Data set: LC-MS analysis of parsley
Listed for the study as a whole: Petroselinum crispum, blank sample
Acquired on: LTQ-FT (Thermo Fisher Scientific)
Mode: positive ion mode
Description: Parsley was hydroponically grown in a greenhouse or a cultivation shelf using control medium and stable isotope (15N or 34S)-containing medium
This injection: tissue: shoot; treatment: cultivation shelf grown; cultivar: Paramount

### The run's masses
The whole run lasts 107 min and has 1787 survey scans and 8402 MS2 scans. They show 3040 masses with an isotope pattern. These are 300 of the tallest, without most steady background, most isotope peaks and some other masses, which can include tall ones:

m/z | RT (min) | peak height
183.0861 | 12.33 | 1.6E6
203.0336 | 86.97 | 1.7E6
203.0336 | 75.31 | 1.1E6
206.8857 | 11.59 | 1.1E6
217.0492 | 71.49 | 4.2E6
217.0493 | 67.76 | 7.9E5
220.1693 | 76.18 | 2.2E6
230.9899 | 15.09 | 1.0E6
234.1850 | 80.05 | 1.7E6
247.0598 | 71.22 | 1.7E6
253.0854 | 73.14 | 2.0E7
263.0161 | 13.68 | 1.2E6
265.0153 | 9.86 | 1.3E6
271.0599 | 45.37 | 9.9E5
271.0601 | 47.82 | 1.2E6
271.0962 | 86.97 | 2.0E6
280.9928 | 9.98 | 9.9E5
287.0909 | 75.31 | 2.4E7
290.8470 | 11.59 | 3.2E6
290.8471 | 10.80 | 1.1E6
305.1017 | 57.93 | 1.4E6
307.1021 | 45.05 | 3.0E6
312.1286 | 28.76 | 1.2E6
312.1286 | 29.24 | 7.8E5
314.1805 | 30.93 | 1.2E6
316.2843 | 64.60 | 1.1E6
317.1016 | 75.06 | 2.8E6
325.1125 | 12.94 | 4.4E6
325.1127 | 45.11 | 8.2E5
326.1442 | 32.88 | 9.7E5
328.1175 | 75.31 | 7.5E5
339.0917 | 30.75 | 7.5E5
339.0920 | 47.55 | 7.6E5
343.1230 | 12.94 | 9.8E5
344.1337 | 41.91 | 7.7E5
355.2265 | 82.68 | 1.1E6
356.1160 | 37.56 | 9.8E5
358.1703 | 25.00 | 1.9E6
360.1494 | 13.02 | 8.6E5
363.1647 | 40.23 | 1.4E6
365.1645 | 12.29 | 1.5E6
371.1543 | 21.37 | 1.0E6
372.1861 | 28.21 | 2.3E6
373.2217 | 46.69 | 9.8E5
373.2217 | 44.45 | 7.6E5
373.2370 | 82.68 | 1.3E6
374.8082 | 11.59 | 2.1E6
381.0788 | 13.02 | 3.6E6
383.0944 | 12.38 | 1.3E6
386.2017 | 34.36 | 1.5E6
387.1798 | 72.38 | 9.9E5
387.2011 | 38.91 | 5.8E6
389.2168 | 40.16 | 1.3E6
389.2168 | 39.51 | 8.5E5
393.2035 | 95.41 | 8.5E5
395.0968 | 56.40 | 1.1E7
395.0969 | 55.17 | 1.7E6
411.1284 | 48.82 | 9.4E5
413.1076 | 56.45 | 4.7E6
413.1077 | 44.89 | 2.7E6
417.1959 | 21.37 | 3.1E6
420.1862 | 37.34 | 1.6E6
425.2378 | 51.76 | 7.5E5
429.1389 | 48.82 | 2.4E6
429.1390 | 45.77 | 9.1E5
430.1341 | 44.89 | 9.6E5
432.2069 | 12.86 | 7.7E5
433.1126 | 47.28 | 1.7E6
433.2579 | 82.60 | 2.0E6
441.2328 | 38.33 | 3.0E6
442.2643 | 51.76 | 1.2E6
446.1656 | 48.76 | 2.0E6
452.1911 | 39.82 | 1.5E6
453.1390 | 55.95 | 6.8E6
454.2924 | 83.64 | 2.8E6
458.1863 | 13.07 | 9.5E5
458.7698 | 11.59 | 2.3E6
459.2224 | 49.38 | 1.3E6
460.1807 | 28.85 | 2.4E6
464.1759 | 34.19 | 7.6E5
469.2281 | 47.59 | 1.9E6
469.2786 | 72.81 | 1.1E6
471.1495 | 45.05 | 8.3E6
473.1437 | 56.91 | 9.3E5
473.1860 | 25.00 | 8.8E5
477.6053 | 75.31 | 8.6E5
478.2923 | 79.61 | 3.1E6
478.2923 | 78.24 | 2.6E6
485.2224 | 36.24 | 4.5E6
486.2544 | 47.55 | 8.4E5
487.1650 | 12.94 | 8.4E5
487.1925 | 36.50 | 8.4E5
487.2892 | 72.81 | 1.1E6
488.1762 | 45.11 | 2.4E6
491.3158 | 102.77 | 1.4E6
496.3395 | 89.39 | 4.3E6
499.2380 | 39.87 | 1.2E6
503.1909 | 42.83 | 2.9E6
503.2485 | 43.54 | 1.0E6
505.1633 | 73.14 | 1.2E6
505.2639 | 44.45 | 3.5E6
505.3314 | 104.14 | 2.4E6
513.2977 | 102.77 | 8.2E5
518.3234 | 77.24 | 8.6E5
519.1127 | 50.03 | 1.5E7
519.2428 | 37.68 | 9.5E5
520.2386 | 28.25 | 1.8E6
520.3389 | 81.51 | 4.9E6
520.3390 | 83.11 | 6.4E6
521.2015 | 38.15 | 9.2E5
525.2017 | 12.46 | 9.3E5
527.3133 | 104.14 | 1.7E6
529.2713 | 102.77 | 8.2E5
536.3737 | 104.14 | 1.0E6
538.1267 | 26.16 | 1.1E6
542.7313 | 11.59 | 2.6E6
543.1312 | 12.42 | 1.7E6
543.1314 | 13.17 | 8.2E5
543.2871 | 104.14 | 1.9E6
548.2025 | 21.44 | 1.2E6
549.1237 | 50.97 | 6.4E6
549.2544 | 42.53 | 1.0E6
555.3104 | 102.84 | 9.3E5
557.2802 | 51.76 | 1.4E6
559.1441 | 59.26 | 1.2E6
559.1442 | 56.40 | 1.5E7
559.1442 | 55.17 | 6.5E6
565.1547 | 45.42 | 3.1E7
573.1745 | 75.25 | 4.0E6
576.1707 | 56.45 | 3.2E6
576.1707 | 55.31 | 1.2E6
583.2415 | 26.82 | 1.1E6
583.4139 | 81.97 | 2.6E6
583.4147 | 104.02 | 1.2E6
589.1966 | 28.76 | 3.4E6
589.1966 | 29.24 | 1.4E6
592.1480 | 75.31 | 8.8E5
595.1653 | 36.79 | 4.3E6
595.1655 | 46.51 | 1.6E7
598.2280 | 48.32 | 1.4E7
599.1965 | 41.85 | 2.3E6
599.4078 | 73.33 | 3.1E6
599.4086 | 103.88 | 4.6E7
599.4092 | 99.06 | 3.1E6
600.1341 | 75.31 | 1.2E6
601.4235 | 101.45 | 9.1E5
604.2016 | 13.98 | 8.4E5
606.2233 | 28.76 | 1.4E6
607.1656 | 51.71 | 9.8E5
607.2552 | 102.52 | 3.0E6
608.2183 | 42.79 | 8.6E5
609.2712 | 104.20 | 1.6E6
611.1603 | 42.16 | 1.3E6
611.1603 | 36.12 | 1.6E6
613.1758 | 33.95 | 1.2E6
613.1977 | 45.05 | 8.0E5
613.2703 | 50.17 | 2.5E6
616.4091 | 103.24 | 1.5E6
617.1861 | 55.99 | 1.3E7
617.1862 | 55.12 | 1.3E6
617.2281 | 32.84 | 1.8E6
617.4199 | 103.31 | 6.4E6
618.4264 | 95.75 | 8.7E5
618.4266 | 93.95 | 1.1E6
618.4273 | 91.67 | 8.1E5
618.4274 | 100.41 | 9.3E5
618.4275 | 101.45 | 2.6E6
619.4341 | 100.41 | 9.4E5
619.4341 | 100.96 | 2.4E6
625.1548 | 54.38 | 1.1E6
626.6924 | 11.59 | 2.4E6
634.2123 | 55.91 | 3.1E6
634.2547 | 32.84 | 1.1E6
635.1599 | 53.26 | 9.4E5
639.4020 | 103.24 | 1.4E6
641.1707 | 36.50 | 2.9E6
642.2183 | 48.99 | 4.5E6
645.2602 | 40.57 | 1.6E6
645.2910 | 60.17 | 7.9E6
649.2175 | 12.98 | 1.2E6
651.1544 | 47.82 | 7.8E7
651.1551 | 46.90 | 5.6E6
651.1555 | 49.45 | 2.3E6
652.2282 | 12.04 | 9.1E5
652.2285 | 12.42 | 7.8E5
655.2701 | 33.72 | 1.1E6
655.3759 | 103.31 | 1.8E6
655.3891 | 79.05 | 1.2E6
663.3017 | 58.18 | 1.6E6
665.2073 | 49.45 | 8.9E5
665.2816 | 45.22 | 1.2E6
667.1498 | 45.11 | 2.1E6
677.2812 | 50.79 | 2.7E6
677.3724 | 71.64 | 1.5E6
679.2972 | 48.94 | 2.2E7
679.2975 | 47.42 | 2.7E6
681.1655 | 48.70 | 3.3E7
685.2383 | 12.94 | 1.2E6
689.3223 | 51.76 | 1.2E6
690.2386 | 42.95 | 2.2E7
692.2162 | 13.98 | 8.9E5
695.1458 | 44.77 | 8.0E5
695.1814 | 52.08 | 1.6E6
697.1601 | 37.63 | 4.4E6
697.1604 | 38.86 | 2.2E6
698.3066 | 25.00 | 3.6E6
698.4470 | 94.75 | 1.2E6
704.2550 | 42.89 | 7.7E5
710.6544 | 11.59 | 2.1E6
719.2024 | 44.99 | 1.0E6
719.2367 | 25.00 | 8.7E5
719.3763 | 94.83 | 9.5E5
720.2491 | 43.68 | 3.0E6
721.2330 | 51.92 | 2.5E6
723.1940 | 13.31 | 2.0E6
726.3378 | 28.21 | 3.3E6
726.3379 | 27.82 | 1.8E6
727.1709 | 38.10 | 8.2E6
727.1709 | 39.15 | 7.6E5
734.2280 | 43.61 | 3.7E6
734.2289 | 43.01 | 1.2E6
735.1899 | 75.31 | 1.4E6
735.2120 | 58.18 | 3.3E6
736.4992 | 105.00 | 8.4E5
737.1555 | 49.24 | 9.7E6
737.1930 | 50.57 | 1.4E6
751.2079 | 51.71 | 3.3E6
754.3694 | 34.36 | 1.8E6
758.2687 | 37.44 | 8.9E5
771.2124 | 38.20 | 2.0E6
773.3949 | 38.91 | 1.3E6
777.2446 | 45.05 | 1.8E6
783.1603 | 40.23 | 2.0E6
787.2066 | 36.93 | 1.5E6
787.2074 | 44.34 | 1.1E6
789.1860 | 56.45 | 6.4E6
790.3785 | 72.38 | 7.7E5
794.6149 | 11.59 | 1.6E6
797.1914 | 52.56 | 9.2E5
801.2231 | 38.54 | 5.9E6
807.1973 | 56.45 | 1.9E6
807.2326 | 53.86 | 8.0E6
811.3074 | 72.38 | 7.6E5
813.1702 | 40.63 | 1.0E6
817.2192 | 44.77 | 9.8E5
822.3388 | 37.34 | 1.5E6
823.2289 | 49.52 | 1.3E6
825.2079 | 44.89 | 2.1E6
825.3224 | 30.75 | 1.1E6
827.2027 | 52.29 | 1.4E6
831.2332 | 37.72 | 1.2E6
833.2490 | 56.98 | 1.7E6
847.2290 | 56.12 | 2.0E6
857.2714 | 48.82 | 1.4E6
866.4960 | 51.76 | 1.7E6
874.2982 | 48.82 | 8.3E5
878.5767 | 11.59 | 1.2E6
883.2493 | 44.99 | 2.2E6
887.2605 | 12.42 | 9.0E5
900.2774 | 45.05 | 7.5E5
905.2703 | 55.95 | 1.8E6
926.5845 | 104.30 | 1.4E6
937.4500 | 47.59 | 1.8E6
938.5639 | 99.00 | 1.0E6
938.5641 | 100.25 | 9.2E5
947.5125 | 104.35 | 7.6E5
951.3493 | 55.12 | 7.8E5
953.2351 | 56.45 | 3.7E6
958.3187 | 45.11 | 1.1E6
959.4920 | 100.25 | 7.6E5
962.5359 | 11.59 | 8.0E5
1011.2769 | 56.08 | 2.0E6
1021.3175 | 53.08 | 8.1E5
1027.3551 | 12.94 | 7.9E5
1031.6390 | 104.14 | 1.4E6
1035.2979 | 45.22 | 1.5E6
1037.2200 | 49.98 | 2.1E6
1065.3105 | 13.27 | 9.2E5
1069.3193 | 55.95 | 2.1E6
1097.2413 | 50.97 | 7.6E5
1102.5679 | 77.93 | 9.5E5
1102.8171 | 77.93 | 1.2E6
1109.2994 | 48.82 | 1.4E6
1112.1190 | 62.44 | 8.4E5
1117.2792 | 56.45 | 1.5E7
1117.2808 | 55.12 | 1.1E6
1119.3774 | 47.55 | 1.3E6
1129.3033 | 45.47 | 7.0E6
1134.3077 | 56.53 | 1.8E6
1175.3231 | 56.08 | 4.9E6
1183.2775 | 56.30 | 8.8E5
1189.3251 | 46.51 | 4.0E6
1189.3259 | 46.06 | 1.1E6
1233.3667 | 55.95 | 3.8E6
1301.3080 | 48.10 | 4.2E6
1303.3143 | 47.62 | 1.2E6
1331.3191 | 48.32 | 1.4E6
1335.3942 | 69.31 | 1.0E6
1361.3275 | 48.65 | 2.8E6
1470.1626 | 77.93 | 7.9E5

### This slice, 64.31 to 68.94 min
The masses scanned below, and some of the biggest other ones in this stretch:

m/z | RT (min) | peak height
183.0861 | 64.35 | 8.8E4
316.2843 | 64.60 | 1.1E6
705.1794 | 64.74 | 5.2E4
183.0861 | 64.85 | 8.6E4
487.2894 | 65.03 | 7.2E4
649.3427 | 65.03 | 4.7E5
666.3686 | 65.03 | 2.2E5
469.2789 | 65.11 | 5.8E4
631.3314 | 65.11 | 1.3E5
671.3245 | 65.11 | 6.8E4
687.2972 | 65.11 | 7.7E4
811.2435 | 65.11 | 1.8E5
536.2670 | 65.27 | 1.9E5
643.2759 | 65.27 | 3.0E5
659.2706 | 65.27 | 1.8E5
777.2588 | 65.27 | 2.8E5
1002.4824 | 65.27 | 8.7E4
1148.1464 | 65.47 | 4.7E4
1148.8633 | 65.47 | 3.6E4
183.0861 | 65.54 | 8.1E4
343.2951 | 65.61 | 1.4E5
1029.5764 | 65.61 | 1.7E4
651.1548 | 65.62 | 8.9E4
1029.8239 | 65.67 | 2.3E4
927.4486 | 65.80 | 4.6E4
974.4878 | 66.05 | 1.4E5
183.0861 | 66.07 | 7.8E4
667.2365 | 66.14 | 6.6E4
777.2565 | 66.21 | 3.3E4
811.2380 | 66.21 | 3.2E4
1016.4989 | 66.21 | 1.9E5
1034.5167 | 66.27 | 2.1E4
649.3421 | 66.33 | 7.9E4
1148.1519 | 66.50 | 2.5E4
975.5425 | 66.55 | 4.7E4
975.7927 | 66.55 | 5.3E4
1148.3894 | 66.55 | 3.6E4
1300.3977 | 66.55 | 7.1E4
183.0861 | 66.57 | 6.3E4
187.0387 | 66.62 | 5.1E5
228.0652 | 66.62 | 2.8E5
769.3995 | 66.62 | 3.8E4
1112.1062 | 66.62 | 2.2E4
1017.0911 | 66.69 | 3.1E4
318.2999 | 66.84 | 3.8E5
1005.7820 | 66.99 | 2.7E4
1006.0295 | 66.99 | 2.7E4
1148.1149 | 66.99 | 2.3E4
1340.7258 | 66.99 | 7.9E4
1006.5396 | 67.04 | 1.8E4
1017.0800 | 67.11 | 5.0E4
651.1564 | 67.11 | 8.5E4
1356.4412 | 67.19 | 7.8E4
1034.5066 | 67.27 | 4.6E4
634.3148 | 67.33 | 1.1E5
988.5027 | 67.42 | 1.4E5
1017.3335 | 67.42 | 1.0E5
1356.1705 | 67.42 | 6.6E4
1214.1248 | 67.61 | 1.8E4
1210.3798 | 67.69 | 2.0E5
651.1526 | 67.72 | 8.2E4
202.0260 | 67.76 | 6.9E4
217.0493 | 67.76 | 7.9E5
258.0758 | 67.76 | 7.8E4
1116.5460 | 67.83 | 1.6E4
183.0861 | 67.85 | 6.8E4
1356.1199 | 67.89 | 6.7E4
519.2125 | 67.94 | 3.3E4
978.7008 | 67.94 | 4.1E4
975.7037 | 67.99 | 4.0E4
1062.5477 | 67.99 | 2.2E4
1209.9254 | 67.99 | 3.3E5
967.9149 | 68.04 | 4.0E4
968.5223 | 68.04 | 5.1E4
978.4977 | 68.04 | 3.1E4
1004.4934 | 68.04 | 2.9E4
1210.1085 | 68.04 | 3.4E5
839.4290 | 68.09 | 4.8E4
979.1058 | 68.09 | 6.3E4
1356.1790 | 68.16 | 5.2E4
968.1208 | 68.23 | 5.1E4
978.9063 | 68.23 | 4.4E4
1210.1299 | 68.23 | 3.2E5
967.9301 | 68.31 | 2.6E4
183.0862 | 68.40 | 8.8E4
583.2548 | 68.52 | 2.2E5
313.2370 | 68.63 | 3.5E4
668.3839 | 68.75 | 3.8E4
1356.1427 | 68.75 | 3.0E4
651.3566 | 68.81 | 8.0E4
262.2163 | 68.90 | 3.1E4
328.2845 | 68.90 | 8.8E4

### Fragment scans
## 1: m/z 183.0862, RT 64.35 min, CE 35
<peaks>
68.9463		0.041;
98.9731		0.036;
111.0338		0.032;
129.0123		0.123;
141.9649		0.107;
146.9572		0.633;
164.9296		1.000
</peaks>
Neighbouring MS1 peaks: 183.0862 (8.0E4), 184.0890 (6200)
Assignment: Ion formula probably C6H15O6+. Some main peaks are unassigned, so the spectrum may be mixed.

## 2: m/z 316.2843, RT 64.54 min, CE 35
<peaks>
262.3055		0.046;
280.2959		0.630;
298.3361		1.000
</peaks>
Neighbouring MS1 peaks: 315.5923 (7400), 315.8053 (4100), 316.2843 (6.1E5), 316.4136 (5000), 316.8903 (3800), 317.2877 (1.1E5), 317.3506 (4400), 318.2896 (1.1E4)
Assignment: Ion formula probably C18H38NO3+. A better scan would help confirm this. Some main peaks are unassigned, so the spectrum may be mixed.

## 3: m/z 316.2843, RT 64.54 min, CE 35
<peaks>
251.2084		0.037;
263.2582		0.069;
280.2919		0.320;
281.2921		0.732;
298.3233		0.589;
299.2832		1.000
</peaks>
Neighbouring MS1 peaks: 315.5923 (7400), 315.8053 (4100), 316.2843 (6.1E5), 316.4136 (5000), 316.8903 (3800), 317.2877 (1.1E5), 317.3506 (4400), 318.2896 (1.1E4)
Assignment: Ion formula probably C18H38NO3+. Some main peaks are unassigned, so the spectrum may be mixed.

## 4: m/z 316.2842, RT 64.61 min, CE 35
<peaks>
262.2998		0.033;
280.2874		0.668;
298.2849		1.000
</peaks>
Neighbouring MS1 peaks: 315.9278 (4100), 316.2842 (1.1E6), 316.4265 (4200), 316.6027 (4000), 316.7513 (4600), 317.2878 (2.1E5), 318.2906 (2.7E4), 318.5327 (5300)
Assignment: Ion formula probably C18H38NO3+. A better scan would help confirm this. Some main peaks are unassigned, so the spectrum may be mixed.

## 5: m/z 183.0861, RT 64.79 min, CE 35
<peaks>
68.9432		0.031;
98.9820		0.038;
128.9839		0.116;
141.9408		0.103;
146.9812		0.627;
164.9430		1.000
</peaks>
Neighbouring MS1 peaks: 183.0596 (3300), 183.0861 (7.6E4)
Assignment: Ion formula probably C6H15O6+. Some main peaks are unassigned, so the spectrum may be mixed.

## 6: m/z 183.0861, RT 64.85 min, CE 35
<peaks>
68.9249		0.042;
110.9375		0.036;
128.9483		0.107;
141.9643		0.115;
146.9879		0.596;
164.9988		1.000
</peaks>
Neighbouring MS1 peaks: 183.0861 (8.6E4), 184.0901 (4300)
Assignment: Ion formula probably C6H15O6+. A better scan would help confirm this. Some main peaks are unassigned, so the spectrum may be mixed.

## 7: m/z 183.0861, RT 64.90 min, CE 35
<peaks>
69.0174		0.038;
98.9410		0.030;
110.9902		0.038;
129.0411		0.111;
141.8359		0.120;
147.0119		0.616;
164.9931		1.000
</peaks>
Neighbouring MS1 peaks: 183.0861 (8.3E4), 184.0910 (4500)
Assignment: Ion formula probably C6H15O6+. Some main peaks are unassigned, so the spectrum may be mixed.

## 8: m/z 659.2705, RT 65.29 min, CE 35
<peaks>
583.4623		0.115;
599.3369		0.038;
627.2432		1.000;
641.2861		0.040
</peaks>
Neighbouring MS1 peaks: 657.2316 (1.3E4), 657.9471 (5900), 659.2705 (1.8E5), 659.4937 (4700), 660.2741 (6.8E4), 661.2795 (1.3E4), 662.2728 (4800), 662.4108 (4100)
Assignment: Neutral losses: CH4O to 627.2432. Formula candidates: C34H43O13+, score 0.35.

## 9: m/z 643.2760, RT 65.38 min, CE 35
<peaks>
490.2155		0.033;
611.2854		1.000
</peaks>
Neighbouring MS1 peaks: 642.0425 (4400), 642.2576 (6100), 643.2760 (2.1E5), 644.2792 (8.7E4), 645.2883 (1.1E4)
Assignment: Formula candidates: C35H39N4O8+, score 0.25.

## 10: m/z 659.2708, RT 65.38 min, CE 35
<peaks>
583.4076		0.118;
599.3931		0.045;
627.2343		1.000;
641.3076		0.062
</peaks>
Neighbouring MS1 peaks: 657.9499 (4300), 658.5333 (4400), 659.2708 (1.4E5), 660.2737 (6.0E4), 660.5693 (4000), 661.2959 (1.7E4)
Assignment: Formula candidates: C35H39N4O9+, score 0.09.

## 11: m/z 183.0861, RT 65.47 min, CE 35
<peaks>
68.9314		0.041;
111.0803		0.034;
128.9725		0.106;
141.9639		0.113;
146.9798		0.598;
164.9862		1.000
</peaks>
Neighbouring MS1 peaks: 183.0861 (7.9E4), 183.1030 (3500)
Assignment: Ion formula probably C6H15O6+. A better scan would help confirm this. Some main peaks are unassigned, so the spectrum may be mixed.

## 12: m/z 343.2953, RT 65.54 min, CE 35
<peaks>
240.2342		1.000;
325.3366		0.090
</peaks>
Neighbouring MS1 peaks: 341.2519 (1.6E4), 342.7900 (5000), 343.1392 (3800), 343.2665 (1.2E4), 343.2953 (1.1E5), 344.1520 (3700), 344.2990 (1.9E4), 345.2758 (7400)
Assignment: Ion formula probably C19H39N2O3+.

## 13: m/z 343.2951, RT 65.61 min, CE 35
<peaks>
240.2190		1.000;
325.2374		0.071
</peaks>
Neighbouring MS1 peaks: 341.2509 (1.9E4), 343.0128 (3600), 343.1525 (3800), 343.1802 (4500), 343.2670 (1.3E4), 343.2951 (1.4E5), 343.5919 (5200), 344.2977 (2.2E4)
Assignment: Ion formula probably C19H39N2O3+. A better scan would help confirm this.

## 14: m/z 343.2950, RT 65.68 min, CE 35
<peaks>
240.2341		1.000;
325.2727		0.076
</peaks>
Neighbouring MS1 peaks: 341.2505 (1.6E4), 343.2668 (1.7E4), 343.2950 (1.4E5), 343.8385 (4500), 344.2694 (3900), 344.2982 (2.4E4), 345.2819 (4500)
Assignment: Ion formula probably C19H39N2O3+. A better scan would help confirm this.

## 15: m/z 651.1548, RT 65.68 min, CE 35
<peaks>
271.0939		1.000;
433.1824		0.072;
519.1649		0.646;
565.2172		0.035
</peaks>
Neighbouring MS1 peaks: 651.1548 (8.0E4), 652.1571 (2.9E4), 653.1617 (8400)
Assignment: Formula candidates: C23H32N4O16P+, score 0.10.

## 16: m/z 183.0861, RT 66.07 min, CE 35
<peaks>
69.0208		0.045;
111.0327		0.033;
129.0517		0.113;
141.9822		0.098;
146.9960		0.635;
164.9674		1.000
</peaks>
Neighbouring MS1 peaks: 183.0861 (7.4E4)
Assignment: Ion formula probably C6H15O6+. Some main peaks are unassigned, so the spectrum may be mixed.

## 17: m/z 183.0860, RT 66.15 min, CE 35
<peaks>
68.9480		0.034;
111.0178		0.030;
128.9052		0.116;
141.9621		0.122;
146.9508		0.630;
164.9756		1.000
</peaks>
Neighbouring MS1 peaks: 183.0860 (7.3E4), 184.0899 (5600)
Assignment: Ion formula probably C6H15O6+. Some main peaks are unassigned, so the spectrum may be mixed.

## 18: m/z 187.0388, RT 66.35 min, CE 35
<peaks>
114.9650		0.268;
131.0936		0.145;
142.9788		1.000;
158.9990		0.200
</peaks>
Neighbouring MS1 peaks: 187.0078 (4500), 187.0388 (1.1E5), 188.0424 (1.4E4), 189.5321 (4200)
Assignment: Reads as inorganic or metal-containing ion.

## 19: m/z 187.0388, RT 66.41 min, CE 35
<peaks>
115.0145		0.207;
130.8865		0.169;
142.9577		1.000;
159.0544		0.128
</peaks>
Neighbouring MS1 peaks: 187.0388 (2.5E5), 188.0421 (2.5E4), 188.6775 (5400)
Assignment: Reads as inorganic or metal-containing ion.

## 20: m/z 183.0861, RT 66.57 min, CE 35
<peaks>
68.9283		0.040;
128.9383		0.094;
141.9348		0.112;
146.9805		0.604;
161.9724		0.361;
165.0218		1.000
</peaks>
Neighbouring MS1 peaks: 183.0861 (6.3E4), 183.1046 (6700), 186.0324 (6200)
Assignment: Ion formula probably C6H15O6+. Some main peaks are unassigned, so the spectrum may be mixed.

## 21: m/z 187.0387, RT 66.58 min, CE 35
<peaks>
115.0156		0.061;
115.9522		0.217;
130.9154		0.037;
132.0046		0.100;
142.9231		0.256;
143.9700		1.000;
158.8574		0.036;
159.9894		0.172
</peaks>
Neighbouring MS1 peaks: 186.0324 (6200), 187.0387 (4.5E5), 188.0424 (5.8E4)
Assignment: Reads as inorganic or metal-containing ion.

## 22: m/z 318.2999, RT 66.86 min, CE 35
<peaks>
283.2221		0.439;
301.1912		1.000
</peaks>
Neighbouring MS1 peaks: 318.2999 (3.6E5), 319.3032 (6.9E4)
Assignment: Ion formula probably C18H40NO3+. Some main peaks are unassigned, so the spectrum may be mixed.

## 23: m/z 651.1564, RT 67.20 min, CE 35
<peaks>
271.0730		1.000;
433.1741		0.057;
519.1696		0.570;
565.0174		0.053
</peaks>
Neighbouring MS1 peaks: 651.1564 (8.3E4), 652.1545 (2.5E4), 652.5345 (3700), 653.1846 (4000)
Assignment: Formula candidates: C37H26F3N2O4S+, score 0.29.

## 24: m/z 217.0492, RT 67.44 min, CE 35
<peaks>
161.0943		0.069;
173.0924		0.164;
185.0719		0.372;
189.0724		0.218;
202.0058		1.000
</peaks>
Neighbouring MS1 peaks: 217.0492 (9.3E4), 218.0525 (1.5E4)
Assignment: Probably not a sample metabolite as such: iron adduct ion, FeC6H18O3Na+. A better scan would help confirm this.

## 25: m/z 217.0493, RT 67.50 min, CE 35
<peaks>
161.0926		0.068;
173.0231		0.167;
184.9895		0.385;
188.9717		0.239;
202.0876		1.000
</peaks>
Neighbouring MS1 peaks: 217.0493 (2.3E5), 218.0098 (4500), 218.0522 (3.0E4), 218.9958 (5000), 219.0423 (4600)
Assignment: Ion formula probably C12H9O4+. Some main peaks are unassigned, so the spectrum may be mixed.

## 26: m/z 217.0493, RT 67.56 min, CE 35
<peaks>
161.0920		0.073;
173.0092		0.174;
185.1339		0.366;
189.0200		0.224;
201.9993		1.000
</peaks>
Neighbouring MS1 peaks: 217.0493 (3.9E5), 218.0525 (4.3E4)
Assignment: Probably not a sample metabolite as such: iron adduct ion, FeC6H18O3Na+. A better scan would help confirm this.

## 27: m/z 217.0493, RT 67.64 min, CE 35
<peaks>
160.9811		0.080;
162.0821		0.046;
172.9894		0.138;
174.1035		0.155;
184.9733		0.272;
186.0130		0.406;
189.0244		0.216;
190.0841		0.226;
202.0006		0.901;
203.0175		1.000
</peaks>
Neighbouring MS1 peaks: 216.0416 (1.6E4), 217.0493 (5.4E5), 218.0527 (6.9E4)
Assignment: Probably not a sample metabolite as such: iron adduct ion, FeC6H18O3Na+. A better scan would help confirm this.

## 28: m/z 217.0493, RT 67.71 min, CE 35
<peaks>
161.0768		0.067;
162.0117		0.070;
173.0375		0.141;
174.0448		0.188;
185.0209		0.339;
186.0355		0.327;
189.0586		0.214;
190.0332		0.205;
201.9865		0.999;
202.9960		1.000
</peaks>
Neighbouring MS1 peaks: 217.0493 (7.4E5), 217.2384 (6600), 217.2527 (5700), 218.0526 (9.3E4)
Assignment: Probably not a sample metabolite as such: iron adduct ion, FeC6H18O3Na+. A better scan would help confirm this.

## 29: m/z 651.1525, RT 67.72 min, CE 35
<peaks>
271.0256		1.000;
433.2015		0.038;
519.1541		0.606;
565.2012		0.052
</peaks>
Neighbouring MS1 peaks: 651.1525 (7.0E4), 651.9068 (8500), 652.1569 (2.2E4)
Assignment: Formula candidates: C31H34NaO10P2+, score 0.08.

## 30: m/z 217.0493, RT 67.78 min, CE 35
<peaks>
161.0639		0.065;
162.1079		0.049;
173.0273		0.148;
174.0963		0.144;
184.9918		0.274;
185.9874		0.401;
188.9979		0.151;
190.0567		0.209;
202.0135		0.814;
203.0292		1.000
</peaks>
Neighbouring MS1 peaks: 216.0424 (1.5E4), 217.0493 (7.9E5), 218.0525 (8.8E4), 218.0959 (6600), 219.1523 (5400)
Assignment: Ion formula C12H9O4+; adduct and structure open. A better scan would help confirm this. Some main peaks are unassigned, so the spectrum may be mixed.

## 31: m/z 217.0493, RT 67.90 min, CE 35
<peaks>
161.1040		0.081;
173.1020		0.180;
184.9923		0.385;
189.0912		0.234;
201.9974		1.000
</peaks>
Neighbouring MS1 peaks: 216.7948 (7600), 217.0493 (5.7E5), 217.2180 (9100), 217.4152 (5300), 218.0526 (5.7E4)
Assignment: Ion formula C12H9O4+; adduct and structure open. A better scan would help confirm this. Some main peaks are unassigned, so the spectrum may be mixed.

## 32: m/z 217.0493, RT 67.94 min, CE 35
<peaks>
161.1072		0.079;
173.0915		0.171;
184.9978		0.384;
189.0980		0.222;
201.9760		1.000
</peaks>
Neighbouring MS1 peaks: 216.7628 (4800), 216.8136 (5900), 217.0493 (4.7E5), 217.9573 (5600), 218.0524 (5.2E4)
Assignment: Ion formula C12H9O4+; adduct and structure open. A better scan would help confirm this. Some main peaks are unassigned, so the spectrum may be mixed.

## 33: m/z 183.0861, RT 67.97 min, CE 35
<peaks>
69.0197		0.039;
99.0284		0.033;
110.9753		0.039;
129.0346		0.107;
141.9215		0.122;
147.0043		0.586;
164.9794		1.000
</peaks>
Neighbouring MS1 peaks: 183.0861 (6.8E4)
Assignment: Reads as inorganic or metal-containing ion. A better scan would help confirm this.

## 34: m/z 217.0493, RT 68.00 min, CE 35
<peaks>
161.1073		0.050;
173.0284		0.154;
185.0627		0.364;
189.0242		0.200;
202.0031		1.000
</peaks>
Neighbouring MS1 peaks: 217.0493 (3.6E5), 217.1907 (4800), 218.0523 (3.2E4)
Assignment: Ion formula C12H9O4+; adduct and structure open. A better scan would help confirm this. Some main peaks are unassigned, so the spectrum may be mixed.

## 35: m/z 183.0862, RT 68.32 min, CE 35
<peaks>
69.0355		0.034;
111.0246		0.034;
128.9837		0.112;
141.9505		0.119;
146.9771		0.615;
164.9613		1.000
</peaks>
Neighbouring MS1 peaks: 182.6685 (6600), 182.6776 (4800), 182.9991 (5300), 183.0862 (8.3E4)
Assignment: Ion formula probably C6H15O6+. Some main peaks are unassigned, so the spectrum may be mixed.

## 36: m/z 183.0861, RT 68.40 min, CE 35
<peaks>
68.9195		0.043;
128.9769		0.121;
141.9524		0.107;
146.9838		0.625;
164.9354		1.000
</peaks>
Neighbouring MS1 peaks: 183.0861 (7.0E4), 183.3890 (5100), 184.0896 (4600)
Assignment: Ion formula probably C6H15O6+. Some main peaks are unassigned, so the spectrum may be mixed.

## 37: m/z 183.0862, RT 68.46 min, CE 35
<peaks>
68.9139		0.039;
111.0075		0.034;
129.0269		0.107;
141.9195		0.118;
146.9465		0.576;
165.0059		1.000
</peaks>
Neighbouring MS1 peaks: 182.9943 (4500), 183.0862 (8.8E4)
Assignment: Ion formula probably C6H15O6+. Some main peaks are unassigned, so the spectrum may be mixed.

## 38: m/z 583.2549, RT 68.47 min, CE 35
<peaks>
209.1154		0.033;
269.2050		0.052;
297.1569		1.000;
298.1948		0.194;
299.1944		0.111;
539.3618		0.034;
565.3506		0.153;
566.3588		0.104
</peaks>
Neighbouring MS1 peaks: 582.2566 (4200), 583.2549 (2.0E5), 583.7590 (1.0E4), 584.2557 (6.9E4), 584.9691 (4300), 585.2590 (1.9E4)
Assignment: Ion formula probably C33H35N4O6+.

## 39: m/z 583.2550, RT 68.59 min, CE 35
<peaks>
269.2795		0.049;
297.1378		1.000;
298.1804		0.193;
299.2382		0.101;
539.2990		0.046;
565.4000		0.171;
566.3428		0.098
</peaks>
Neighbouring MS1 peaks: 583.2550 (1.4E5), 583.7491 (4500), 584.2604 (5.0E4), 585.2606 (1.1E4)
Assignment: Ion formula probably C33H35N4O6+.
Peaks:
297.1378: C21H17N2+
298.1804: C19H24NO2+

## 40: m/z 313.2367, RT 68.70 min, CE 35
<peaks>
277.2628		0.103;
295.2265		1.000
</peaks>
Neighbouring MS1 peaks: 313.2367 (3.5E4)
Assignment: Ion formula C18H33O4+; adduct and structure open.
Peaks:
295.2265: C18H31O3+ (loss of H2O)

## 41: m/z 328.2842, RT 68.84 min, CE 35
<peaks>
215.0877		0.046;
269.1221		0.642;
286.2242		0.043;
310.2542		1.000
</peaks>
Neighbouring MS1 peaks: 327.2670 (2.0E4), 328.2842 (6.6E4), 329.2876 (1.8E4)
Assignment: Ion formula probably C19H38NO3+. Some main peaks are unassigned, so the spectrum may be mixed.

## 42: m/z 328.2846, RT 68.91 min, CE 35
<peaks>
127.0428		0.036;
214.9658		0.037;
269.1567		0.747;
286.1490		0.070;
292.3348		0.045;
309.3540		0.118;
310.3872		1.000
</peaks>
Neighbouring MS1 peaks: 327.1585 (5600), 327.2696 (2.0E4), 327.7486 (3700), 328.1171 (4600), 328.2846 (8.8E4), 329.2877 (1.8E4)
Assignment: Ion formula probably C19H38NO3+. Some main peaks are unassigned, so the spectrum may be mixed.

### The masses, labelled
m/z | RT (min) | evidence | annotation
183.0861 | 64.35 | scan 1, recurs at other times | tentatively C6H15O6+ (the spectrum may be mixed) (perhaps background, or a peak's tail)
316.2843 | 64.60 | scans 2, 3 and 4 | tentatively C18H38NO3+ (the spectrum may be mixed)
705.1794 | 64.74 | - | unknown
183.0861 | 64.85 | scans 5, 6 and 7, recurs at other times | tentatively C6H15O6+ (the spectrum may be mixed) (perhaps background, or a peak's tail)
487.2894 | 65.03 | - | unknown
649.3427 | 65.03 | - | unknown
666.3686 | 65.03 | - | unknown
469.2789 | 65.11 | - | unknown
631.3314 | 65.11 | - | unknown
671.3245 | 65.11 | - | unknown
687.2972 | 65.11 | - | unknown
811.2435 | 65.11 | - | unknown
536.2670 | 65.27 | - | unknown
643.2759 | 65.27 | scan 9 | unknown
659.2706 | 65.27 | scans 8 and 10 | unknown
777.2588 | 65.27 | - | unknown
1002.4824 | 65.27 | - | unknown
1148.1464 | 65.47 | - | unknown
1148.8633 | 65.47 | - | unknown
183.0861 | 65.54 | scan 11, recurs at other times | tentatively C6H15O6+ (the spectrum may be mixed) (perhaps background, or a peak's tail)
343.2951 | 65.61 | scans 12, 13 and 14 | tentatively C19H39N2O3+
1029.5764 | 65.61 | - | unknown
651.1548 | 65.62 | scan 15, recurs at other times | unknown (perhaps background, or a peak's tail)
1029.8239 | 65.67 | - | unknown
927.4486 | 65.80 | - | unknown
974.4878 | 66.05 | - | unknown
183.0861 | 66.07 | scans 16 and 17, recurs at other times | tentatively C6H15O6+ (the spectrum may be mixed) (perhaps background, or a peak's tail)
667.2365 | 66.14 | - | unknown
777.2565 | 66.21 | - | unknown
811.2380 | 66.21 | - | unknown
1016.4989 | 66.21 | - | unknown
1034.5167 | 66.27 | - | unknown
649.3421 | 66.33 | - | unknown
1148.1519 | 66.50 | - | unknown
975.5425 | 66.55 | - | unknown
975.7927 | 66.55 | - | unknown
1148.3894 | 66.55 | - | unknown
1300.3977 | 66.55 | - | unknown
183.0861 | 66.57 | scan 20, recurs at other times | tentatively C6H15O6+ (the spectrum may be mixed) (perhaps background, or a peak's tail)
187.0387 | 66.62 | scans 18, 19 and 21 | probably an inorganic or metal-containing ion
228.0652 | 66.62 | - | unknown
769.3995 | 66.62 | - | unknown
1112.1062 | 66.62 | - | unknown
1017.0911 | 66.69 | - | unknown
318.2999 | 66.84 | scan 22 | tentatively C18H40NO3+ (the spectrum may be mixed)
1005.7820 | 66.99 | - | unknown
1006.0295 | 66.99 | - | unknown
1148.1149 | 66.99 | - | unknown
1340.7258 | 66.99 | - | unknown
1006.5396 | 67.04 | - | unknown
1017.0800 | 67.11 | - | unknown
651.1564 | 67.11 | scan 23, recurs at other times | unknown (perhaps background, or a peak's tail)
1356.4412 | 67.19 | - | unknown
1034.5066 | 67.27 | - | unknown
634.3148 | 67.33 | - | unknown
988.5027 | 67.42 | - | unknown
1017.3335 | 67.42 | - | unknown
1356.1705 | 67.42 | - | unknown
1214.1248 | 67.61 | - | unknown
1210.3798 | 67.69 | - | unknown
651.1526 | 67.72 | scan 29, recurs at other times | unknown (perhaps background, or a peak's tail)
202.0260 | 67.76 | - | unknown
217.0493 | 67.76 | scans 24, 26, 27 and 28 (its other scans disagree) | probably an iron adduct ion
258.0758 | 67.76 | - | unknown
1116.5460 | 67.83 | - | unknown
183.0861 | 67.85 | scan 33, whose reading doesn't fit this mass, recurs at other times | unknown (perhaps background, or a peak's tail)
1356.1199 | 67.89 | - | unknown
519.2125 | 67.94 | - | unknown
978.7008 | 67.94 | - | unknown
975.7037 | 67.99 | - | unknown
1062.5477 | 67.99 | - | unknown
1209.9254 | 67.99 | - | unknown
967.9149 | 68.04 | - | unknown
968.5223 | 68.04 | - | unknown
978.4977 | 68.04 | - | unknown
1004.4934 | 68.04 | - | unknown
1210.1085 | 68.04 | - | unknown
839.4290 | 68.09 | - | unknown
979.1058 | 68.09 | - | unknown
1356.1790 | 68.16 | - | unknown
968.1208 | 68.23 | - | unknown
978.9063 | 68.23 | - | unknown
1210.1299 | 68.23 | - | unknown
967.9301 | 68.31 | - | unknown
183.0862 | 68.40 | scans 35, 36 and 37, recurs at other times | tentatively C6H15O6+ (the spectrum may be mixed) (perhaps background, or a peak's tail)
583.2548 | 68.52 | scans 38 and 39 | tentatively C33H35N4O6+
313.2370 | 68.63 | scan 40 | C18H33O4+
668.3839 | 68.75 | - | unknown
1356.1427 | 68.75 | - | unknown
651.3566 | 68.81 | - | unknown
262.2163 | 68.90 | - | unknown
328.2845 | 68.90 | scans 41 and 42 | tentatively C19H38NO3+ (the spectrum may be mixed)